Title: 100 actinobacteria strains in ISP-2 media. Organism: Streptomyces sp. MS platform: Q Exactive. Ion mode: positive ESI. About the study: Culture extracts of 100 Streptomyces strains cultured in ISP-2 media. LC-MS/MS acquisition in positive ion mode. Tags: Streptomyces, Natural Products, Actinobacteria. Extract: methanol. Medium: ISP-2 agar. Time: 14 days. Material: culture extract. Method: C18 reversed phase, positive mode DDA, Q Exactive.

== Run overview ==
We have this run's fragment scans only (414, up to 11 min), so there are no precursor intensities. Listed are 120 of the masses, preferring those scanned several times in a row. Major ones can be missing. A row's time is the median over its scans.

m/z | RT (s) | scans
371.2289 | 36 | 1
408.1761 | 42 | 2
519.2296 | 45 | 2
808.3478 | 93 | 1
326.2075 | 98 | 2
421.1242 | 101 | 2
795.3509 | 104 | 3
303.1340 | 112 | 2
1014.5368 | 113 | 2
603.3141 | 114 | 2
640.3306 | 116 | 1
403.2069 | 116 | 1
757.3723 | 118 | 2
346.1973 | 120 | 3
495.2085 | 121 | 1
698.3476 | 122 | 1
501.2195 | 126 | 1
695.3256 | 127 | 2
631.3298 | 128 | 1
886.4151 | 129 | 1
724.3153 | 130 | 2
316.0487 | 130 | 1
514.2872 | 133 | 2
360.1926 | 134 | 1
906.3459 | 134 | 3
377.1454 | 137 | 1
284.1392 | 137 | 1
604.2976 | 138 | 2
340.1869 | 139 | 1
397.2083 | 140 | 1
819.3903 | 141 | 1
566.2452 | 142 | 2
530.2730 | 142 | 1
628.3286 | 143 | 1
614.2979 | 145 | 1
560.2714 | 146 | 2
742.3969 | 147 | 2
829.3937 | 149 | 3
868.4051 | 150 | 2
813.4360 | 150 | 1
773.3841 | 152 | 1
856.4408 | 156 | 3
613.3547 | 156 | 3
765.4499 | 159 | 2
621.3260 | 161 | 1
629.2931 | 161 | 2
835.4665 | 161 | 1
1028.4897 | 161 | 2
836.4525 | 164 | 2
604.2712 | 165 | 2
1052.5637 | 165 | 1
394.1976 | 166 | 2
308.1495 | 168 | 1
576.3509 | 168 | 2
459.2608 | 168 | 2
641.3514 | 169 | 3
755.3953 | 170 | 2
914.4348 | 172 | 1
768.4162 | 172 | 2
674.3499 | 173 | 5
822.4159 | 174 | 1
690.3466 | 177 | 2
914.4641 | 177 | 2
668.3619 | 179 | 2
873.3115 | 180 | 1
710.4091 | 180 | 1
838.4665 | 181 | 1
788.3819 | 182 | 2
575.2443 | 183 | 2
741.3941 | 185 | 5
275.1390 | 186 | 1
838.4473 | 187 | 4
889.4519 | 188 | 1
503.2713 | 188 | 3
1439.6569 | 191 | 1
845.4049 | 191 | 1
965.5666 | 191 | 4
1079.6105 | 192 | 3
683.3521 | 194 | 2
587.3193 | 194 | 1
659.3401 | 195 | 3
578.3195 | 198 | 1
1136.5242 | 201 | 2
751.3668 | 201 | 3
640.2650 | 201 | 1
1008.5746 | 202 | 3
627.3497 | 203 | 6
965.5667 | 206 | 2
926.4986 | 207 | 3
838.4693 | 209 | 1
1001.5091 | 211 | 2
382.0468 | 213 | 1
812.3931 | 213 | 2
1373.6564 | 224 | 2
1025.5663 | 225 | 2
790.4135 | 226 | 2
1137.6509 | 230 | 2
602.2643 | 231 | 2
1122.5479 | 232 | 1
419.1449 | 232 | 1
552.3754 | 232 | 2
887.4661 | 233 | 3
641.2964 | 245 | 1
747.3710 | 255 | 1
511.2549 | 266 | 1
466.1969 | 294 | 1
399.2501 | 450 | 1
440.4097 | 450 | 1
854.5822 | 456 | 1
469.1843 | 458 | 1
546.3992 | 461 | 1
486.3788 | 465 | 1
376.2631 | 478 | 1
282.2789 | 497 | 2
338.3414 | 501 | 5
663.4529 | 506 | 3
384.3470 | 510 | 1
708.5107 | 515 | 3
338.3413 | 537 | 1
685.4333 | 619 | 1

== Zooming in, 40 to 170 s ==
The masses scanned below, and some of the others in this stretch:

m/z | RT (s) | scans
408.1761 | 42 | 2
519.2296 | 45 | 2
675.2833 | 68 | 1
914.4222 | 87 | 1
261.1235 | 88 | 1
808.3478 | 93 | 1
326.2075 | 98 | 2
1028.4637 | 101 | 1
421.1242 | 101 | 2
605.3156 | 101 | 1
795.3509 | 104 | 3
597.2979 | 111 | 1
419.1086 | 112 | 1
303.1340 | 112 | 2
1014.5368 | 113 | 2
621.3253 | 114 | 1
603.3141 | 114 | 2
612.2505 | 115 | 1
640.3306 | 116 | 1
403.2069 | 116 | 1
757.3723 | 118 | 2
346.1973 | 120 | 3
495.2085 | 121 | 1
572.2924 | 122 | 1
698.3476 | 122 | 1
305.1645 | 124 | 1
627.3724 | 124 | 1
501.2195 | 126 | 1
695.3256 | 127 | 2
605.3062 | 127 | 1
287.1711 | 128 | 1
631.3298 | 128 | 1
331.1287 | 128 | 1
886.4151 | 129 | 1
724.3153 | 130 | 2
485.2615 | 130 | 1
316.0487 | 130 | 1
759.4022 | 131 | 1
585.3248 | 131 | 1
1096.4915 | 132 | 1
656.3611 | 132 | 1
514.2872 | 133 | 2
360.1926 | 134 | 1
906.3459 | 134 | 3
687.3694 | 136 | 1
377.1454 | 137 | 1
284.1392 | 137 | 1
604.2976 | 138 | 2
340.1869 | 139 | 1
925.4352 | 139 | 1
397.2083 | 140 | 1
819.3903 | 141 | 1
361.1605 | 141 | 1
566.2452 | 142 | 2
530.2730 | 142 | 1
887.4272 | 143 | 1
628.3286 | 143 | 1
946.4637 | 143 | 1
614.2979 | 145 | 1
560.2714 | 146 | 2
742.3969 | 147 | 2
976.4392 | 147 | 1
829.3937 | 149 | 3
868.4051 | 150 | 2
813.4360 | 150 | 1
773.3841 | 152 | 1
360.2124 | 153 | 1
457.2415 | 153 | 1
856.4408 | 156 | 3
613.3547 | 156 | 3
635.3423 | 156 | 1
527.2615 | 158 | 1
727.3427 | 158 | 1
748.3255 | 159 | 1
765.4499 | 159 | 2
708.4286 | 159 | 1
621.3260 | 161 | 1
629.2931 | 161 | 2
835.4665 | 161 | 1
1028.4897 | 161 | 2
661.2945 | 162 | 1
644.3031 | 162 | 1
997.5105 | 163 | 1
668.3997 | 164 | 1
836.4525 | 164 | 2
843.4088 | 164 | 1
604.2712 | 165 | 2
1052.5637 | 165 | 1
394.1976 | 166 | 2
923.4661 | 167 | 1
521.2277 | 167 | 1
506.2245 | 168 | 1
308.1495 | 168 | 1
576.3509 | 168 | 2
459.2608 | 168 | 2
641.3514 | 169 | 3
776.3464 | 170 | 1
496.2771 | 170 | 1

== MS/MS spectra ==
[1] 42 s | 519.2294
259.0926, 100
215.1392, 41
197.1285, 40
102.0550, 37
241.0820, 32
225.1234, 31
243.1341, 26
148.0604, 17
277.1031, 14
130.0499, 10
C21H35N4O11+; most likely C21H34N4O11 as [M+H]+. No structure assigned. Likely class: Polypeptides. This scan alone may not settle the call.
Possible structures for C21H34N4O11 [M+H]+ (probability):
  CC(C)CC(NC(=O)C(N)CCC(=O)O)C(=O)NC(CCC(=O)O)C(=O)NC(CCC(=O)O)C(=O)O (in silico) 0.12
  something else 0.88
Peak formulas, by exact mass:
  277.1031 C10H17N2O7+
  259.0926 C10H15N2O6+
  243.1341 C11H19N2O4+
  241.0820 C10H13N2O5+
  225.1234 C11H17N2O3+
  215.1392 C10H19N2O3+
  197.1285 C10H17N2O2+
  148.0604 C5H10NO4+
  130.0499 C5H8NO3+
  102.0550 C4H8NO2+

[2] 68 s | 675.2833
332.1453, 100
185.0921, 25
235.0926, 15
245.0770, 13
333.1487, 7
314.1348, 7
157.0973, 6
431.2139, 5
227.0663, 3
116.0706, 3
C27H43N6O14+; most likely C27H42N6O14 as [M+H]+. No structure assigned. Likely class: Polypeptides.
Peak formulas, by exact mass:
  332.1453 C13H22N3O7+
  314.1348 C13H20N3O6+
  185.0921 C8H13N2O3+
  157.0973 C7H13N2O2+

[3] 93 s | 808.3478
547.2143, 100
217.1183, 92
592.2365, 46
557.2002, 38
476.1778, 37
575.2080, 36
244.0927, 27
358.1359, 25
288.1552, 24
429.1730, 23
Unassigned.

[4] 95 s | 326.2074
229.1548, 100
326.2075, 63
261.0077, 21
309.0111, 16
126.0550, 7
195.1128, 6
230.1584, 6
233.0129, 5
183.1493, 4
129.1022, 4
C16H28N3O4+; most likely C16H27N3O4 as [M+H]+. No structure assigned.
Possible structures for C16H27N3O4 [M+H]+ (probability):
  Pro-Ile-Pro, CCC(C)C(NC(=O)C1CCCN1)C(=O)N1CCCC1C(=O)O 0.20
  Pro-Pro-Ile, CCC(C)C(NC(=O)C1CCCN1C(=O)C1CCCN1)C(=O)O 0.11
  Pro-Leu-Pro, CC(C)CC(NC(=O)C1CCCN1)C(=O)N1CCCC1C(=O)O 0.08
  Pro-Pro-Leu, CC(C)CC(NC(=O)C1CCCN1C(=O)C1CCCN1)C(=O)O 0.05
  something else 0.56
Peak formulas, by exact mass:
  326.2075 C16H28N3O4+ (precursor)
  229.1548 C11H21N2O3+
  195.1128 C10H15N2O2+
  126.0550 C6H8NO2+

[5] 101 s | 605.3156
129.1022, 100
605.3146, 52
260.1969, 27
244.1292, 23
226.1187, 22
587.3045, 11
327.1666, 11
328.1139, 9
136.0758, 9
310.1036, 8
C25H45N6O11+; most likely C25H44N6O11 as [M+H]+. No structure assigned.
Peak formulas, by exact mass:
  605.3146 C25H45N6O11+ (precursor)
  587.3045 C25H43N6O10+
  310.1036 C13H16N3O6+
  260.1969 C12H26N3O3+
  244.1292 C10H18N3O4+
  226.1187 C10H16N3O3+
  136.0758 C8H10NO+

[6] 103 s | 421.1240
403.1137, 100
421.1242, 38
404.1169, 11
Neutral losses: H2O to 403.1137. Tentative formulas, best first: C19H20F2N4O3P+, score 0.15.

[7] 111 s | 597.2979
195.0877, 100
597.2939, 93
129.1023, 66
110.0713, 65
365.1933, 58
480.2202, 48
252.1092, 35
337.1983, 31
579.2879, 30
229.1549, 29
Neutral losses: H2O to 579.2879. Tentative formulas, best first: C24H45N4O13+, score 0.16.

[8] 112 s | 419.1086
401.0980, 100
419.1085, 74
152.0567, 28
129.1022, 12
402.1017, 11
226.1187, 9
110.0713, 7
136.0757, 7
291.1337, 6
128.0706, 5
Neutral losses: H2O to 401.0980. Small ions: 136.0757 C8H10NO+.

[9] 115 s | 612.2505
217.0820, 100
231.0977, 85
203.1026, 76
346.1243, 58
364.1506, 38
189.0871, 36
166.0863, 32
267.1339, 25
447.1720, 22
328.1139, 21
C26H38N5O12+; most likely C26H37N5O12 as [M+H]+. No structure assigned. Likely class: Carboxylic acids and derivatives.
Possible structures for C26H37N5O12 [M+H]+ (probability):
  CC(O)C(N)C(=O)NC(CCC(=O)O)C(=O)NC(CC(=O)O)C(=O)NC(C(=O)NC(Cc1ccccc1)C(=O)O)C(C)O (in silico) 0.12
  something else 0.88
Peak formulas, by exact mass:
  447.1720 C17H27N4O10+
  364.1506 C17H22N3O6+
  346.1243 C13H20N3O8+
  267.1339 C13H19N2O4+
  231.0977 C9H15N2O5+
  217.0820 C8H13N2O5+
  203.1026 C8H15N2O4+
  189.0871 C7H13N2O4+
  166.0863 C9H12NO2+

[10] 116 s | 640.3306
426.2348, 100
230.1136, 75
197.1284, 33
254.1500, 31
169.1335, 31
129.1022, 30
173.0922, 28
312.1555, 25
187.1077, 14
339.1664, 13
C28H46N7O10+; most likely C28H45N7O10 as [M+H]+. No structure assigned. Likely class: Polypeptides.
Peak formulas, by exact mass:
  254.1500 C12H20N3O3+
  197.1284 C10H17N2O2+
  187.1077 C8H15N2O3+
  173.0922 C7H13N2O3+
  169.1335 C9H17N2O+

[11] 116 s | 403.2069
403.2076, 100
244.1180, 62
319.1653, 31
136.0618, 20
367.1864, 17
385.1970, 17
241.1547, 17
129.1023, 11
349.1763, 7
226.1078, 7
C18H31N2O8+; most likely C18H30N2O8 as [M+H]+. No structure assigned. Likely class: Carboxylic acids and derivatives.
Peak formulas, by exact mass:
  403.2076 C18H31N2O8+ (precursor)
  385.1970 C18H29N2O7+
  367.1864 C18H27N2O6+
  349.1763 C18H25N2O5+
  319.1653 C17H23N2O4+
  244.1180 C11H18NO5+
  241.1547 C12H21N2O3+
  226.1078 C11H16NO4+

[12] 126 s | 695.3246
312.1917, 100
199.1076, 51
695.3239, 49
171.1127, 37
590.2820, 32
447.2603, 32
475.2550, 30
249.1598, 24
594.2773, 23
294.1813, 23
Tentative formulas, best first: C30H51N2O16+, score 0.14.

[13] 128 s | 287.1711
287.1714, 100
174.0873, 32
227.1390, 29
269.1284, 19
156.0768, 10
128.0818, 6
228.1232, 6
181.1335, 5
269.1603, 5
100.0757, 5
C12H23N4O4+; most likely C12H22N4O4 as [M+H]+. No structure assigned. Likely class: Carboxylic acids and derivatives.
Peak formulas, by exact mass:
  287.1714 C12H23N4O4+ (precursor)
  269.1603 C12H21N4O3+
  228.1232 C11H18NO4+
  227.1390 C11H19N2O3+
  181.1335 C10H17N2O+
  174.0873 C6H12N3O3+
  156.0768 C6H10N3O2+
  128.0818 C5H10N3O+
  100.0757 C5H10NO+

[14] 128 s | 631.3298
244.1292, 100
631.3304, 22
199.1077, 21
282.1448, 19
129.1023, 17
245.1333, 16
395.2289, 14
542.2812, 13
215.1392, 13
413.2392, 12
C27H47N6O11+; most likely C27H46N6O11 as [M+H]+. No structure assigned.
Peak formulas, by exact mass:
  631.3304 C27H47N6O11+ (precursor)
  542.2812 C24H40N5O9+
  282.1448 C13H20N3O4+
  244.1292 C10H18N3O4+
  215.1392 C10H19N2O3+
  199.1077 C9H15N2O3+

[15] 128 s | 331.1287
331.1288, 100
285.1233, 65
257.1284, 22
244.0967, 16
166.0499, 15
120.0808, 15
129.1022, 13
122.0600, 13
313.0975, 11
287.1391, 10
C17H19N2O5+; most likely C17H18N2O5 as [M+H]+. No structure assigned.
Peak formulas, by exact mass:
  331.1288 C17H19N2O5+ (precursor)
  287.1391 C16H19N2O3+
  285.1233 C16H17N2O3+
  257.1284 C15H17N2O2+
  244.0967 C14H14NO3+
  166.0499 C8H8NO3+
  122.0600 C7H8NO+
  120.0808 C8H10N+

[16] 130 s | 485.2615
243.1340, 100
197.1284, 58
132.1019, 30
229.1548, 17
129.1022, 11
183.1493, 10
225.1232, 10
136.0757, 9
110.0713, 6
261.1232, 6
Composition C22H37N4O8+; not identified further.
Peak formulas, by exact mass:
  261.1232 C14H17N2O3+
  243.1340 C11H19N2O4+
  229.1548 C11H21N2O3+
  225.1232 C11H17N2O3+
  197.1284 C10H17N2O2+
  183.1493 C10H19N2O+
  136.0757 C8H10NO+
  132.1019 C6H14NO2+
  110.0713 C5H8N3+

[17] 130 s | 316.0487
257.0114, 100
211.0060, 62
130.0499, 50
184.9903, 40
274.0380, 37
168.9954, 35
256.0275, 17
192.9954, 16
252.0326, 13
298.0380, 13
C12H14NO7S+; most likely C12H13NO7S as [M+H]+. No structure assigned. Likely class: Carboxylic acids and derivatives.
Peak formulas, by exact mass:
  298.0380 C12H12NO6S+
  274.0380 C10H12NO6S+
  257.0114 C10H9O6S+
  256.0275 C10H10NO5S+
  252.0326 C11H10NO4S+
  211.0060 C9H7O4S+
  192.9954 C9H5O3S+
  184.9903 C7H5O4S+
  168.9954 C7H5O3S+
  130.0499 C5H8NO3+

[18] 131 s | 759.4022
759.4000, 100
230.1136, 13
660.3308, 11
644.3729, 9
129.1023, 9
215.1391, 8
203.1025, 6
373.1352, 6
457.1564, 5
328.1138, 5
Not annotated.

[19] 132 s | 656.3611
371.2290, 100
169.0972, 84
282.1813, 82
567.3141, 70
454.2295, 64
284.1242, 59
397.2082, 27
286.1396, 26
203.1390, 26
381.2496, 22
Tentative composition C29H50N7O10+.
Peak formulas, by exact mass:
  567.3141 C26H43N6O8+
  454.2295 C20H32N5O7+
  282.1813 C14H24N3O3+
  203.1390 C9H19N2O3+
  169.0972 C8H13N2O2+

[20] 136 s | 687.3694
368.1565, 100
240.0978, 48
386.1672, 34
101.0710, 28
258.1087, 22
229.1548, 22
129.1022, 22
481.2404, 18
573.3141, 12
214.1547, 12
Small ions: 101.0710 C4H9N2O+.

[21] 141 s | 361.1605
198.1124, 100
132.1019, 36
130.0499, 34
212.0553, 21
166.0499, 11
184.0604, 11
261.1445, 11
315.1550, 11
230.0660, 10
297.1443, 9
C15H25N2O8+; most likely C15H24N2O8 as [M+H]+. No structure assigned. Likely class: Carboxylic acids and derivatives.
Peak formulas, by exact mass:
  315.1550 C14H23N2O6+
  297.1443 C14H21N2O5+
  261.1445 C11H21N2O5+
  230.0660 C9H12NO6+
  212.0553 C9H10NO5+
  198.1124 C10H16NO3+
  184.0604 C8H10NO4+
  166.0499 C8H8NO3+
  132.1019 C6H14NO2+
  130.0499 C5H8NO3+

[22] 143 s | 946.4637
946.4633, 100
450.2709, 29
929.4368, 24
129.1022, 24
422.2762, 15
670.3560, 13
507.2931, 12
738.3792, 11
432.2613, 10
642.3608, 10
Neutral losses: NH3 to 929.4368.

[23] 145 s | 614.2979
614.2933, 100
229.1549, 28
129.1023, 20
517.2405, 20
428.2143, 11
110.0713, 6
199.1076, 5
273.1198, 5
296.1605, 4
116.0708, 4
Small ions: 116.0708 C5H10NO2+.

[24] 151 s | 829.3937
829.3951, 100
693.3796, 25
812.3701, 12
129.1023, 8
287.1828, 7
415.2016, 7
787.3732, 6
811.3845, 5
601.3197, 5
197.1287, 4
Neutral losses: NH3 to 812.3701, H2O to 811.3845.

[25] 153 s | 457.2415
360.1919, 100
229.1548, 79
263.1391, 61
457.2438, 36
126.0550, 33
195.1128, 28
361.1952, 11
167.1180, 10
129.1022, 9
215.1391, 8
C24H33N4O5+; most likely C24H32N4O5 as [M+H]+. No structure assigned. Likely class: Polypeptides.
Possible structures for C24H32N4O5 [M+H]+ (probability):
  O=C(O)C(Cc1ccccc1)NC(=O)C1CCCN1C(=O)C1CCCN1C(=O)C1CCCN1 (in silico) 0.21
  something else 0.79
Peak formulas, by exact mass:
  457.2438 C24H33N4O5+ (precursor)
  360.1919 C19H26N3O4+
  263.1391 C14H19N2O3+
  229.1548 C11H21N2O3+
  215.1391 C10H19N2O3+
  195.1128 C10H15N2O2+
  167.1180 C9H15N2O+
  126.0550 C6H8NO2+

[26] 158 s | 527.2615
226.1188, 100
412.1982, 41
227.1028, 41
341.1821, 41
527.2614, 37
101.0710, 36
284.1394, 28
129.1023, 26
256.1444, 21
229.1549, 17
C26H35N6O6+; most likely C26H34N6O6 as [M+H]+. No structure assigned.
Peak formulas, by exact mass:
  527.2614 C26H35N6O6+ (precursor)
  412.1982 C21H26N5O4+
  341.1821 C15H25N4O5+
  284.1394 C16H18N3O2+
  256.1444 C15H18N3O+
  229.1549 C11H21N2O3+
  226.1188 C10H16N3O3+
  101.0710 C4H9N2O+

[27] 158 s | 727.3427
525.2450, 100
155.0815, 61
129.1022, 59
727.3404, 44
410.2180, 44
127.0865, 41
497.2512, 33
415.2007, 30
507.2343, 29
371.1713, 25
Unassigned.

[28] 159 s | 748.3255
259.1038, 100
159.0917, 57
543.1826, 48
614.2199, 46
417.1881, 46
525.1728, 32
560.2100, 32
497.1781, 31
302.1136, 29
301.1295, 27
Small ions: 159.0917 C10H11N2+. Often a marker: 159.0917 (tryptophan immonium); isomers are possible.

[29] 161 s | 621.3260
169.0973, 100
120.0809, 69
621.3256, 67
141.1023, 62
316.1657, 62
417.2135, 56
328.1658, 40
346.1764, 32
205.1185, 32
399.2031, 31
Tentative composition C29H45N6O9+.
Peak formulas, by exact mass:
  621.3256 C29H45N6O9+ (precursor)
  346.1764 C18H24N3O4+
  328.1658 C18H22N3O3+
  316.1657 C17H22N3O3+
  205.1185 C8H17N2O4+
  169.0973 C8H13N2O2+
  141.1023 C7H13N2O+
  120.0809 C8H10N+

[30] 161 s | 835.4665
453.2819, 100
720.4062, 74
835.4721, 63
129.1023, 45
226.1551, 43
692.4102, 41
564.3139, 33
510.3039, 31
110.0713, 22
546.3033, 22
Tentative composition C38H63N10O11+.
Peak formulas, by exact mass:
  835.4721 C38H63N10O11+ (precursor)
  226.1551 C11H20N3O2+
  110.0713 C5H8N3+

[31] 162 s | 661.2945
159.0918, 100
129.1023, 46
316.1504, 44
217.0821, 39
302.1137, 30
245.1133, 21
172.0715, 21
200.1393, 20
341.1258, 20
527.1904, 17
Small ions: 172.0715 C6H10N3O3+, 159.0918 C10H11N2+. Often a marker: 159.0918 (tryptophan immonium); isomers are possible.

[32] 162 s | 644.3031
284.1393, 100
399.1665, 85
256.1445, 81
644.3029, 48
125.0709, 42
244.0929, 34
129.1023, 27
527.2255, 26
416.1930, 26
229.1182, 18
C30H42N7O9+; most likely C30H41N7O9 as [M+H]+. No structure assigned. Likely class: Polypeptides.
Possible structures for C30H41N7O9 [M+H]+ (probability):
  CC(C)C(NC(=O)C(CCC(N)=O)NC(=O)C(CC(=O)O)NC(=O)C(Cc1c[nH]c2ccccc12)NC(=O)C1CCCN1)C(=O)O (in silico) 0.21
  something else 0.79
Peak formulas, by exact mass:
  644.3029 C30H42N7O9+ (precursor)
  284.1393 C16H18N3O2+
  256.1445 C15H18N3O+
  229.1182 C10H17N2O4+
  125.0709 C6H9N2O+

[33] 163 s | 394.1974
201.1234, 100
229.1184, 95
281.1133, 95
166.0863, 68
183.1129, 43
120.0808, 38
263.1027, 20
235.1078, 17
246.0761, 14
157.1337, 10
Tentatively Leu-Asp-Phe, CC(C)CC(N)C(=O)NC(CC(=O)O)C(=O)NC(Cc1ccccc1)C(=O)O or a related isomer (C19H27N3O6, [M+H]+).
Peak formulas, by exact mass:
  281.1133 C13H17N2O5+
  263.1027 C13H15N2O4+
  246.0761 C13H12NO4+
  235.1078 C12H15N2O3+
  229.1184 C10H17N2O4+
  201.1234 C9H17N2O3+
  183.1129 C9H15N2O2+
  166.0863 C9H12NO2+
  157.1337 C8H17N2O+
  120.0808 C8H10N+

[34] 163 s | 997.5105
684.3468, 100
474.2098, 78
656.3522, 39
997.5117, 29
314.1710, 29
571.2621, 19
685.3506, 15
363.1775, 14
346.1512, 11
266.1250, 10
C46H69N12O13+; most likely C46H68N12O13 as [M+H]+. No structure assigned.
Possible structures for C46H68N12O13 [M+H]+ (probability):
  CC(C)CC(NC(=O)C1CCCN1C(=O)C(CCC(N)=O)NC(=O)C(Cc1cnc[nH]1)NC(=O)C1CCCN1C(=O)C1CCC(=O)N1)C(=O)N1CCCC1C(=O)N1CCCC1C(=O)NC(C(=O)O)C(C)O (in silico) 0.08
  CCC(C)C(NC(=O)C1CCCN1C(=O)C(CCC(N)=O)NC(=O)C(Cc1cnc[nH]1)NC(=O)C1CCCN1C(=O)C1CCC(=O)N1)C(=O)N1CCCC1C(=O)N1CCCC1C(=O)NC(C(=O)O)C(C)O (in silico) 0.03
  something else 0.89
Peak formulas, by exact mass:
  997.5117 C46H69N12O13+ (precursor)
  266.1250 C11H16N5O3+

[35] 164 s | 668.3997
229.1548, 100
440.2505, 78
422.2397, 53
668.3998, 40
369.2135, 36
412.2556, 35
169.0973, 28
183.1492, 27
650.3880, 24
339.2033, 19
Tentative composition C31H54N7O9+. This scan alone may not settle the call.
Possible structures for C31H53N7O9 [M+H]+ (probability):
  CCC(C)C(N)C(=O)N1CCCC1C(=O)N1CCCC1C(=O)NC(CC(C)C)C(=O)NC(C(=O)NC(CCC(N)=O)C(=O)O)C(C)O 0.15
  something else 0.85
Peak formulas, by exact mass:
  668.3998 C31H54N7O9+ (precursor)
  650.3880 C31H52N7O8+
  440.2505 C20H34N5O6+
  229.1548 C11H21N2O3+
  183.1492 C10H19N2O+
  169.0973 C8H13N2O2+

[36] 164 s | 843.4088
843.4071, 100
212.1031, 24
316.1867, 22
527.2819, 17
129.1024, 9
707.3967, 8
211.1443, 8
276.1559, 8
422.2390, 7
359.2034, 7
Not annotated.

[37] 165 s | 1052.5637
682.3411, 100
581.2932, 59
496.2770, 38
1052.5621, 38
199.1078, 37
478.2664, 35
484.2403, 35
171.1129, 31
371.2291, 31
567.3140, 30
Tentative composition C50H86NO22+.
Peak formulas, by exact mass:
  1052.5621 C50H86NO22+ (precursor)
  581.2932 C30H45O11+
  496.2770 C22H42NO11+
  484.2403 C20H38NO12+
  478.2664 C22H40NO10+
  371.2291 C16H35O9+

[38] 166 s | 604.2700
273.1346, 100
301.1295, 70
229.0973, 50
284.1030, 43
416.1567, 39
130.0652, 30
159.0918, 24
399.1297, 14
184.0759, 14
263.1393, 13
Small ions: 159.0918 C10H11N2+, 130.0652 C9H8N+. Often a marker: 159.0918 (tryptophan immonium), 130.0652 (indole methylene); isomers are possible.

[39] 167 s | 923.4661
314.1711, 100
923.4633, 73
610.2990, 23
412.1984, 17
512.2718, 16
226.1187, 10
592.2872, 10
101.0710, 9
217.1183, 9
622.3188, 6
Small ions: 101.0710 C4H9N2O+.

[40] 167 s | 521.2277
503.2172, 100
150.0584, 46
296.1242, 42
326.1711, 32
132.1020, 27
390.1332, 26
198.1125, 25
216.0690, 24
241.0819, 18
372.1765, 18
Neutral losses: H2O to 503.2172. Small ions: 132.1020 C6H14NO2+. Tentative formulas, best first: C21H37N4O9S+, score 0.26.

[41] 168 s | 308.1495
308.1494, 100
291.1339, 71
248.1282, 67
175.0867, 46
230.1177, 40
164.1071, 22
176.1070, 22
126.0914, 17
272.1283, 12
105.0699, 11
Composition C16H22NO5+; not identified further.
Peak formulas, by exact mass:
  308.1494 C16H22NO5+ (precursor)
  272.1283 C16H18NO3+
  248.1282 C14H18NO3+
  230.1177 C14H16NO2+
  176.1070 C11H14NO+
  164.1071 C10H14NO+
  126.0914 C7H12NO+
  105.0699 C8H9+

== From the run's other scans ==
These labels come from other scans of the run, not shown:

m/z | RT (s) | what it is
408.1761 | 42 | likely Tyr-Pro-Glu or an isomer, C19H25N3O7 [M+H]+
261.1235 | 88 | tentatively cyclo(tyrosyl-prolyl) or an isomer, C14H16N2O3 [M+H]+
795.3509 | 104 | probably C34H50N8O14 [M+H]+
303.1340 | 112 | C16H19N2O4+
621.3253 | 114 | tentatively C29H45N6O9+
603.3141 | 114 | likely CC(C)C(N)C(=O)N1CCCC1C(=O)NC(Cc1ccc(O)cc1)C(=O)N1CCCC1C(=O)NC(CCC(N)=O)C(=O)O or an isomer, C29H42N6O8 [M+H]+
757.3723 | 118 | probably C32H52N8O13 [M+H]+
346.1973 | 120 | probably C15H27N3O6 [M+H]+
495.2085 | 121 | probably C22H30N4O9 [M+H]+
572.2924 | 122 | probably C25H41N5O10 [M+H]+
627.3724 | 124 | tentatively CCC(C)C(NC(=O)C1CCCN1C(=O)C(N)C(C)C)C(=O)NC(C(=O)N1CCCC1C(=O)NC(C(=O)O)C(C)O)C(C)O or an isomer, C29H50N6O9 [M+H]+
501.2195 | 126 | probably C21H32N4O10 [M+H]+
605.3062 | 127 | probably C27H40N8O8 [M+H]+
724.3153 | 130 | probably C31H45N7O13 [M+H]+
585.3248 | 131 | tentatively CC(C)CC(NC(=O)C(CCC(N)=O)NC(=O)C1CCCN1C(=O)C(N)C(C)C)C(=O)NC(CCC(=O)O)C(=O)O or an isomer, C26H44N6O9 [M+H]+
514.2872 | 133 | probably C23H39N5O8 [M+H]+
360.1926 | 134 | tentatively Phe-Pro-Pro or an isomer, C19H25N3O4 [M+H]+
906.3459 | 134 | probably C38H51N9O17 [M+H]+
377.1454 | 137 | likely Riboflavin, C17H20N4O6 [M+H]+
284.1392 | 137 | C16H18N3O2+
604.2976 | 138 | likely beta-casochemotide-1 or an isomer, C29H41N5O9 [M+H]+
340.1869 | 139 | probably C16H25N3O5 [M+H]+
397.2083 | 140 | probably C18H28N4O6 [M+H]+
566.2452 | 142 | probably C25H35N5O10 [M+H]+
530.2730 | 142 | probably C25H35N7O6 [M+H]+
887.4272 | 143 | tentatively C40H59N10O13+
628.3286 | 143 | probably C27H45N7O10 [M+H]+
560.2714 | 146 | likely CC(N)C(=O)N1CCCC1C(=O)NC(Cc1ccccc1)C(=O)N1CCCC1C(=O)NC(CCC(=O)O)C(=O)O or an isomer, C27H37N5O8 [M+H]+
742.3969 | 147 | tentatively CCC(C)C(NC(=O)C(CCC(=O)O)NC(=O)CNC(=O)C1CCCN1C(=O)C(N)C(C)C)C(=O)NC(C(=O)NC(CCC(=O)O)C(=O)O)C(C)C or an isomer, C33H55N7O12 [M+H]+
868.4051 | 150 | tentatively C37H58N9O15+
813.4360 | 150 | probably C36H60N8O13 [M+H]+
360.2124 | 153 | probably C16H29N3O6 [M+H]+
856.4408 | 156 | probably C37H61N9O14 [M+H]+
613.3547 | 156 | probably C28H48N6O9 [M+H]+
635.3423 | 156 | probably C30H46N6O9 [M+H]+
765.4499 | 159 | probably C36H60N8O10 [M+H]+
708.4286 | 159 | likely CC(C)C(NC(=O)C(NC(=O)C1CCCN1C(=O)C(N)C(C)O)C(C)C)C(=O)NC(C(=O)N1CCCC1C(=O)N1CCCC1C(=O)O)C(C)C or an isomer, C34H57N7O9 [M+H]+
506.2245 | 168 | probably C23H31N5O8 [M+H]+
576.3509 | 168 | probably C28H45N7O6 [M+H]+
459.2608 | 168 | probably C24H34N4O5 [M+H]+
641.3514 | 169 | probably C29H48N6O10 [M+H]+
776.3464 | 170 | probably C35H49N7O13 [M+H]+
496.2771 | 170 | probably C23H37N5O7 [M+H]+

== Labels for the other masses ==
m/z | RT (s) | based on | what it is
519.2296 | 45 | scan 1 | probably C21H34N4O11 [M+H]+
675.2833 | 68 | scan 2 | probably C27H42N6O14 [M+H]+
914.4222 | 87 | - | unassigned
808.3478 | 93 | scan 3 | unassigned
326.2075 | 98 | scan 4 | probably C16H27N3O4 [M+H]+
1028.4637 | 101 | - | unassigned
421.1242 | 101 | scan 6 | unassigned
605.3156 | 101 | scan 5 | probably C25H44N6O11 [M+H]+
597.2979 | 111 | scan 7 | unassigned
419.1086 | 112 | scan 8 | unassigned
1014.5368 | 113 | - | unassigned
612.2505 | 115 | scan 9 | probably C26H37N5O12 [M+H]+
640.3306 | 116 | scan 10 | probably C28H45N7O10 [M+H]+
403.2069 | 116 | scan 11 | probably C18H30N2O8 [M+H]+
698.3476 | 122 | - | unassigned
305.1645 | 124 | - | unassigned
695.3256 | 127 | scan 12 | unassigned
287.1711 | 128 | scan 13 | probably C12H22N4O4 [M+H]+
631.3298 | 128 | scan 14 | probably C27H46N6O11 [M+H]+
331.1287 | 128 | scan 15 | probably C17H18N2O5 [M+H]+
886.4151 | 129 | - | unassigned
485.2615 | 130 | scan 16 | C22H37N4O8+
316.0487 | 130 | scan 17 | probably C12H13NO7S [M+H]+
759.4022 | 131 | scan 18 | unassigned
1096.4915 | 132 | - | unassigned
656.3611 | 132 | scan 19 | tentatively C29H50N7O10+
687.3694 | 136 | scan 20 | unassigned
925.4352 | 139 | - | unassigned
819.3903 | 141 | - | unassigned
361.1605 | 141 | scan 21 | probably C15H24N2O8 [M+H]+
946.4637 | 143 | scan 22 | unassigned
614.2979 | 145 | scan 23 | unassigned
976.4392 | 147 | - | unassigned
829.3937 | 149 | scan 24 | unassigned
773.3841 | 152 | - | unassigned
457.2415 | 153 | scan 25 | probably C24H32N4O5 [M+H]+
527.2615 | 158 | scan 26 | probably C26H34N6O6 [M+H]+
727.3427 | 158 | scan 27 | unassigned
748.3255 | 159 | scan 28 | unassigned
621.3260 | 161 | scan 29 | tentatively C29H45N6O9+
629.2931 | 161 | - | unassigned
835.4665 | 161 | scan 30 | tentatively C38H63N10O11+
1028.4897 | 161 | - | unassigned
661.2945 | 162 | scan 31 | unassigned
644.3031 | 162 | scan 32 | probably C30H41N7O9 [M+H]+
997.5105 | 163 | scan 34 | probably C46H68N12O13 [M+H]+
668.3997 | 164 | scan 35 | tentatively C31H54N7O9+
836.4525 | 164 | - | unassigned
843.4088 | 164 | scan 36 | unassigned
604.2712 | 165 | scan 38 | unassigned
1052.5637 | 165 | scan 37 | tentatively C50H86NO22+
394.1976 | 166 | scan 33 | tentatively Leu-Asp-Phe or an isomer, C19H27N3O6 [M+H]+
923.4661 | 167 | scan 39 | unassigned
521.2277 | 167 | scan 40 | unassigned
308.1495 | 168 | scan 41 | C16H22NO5+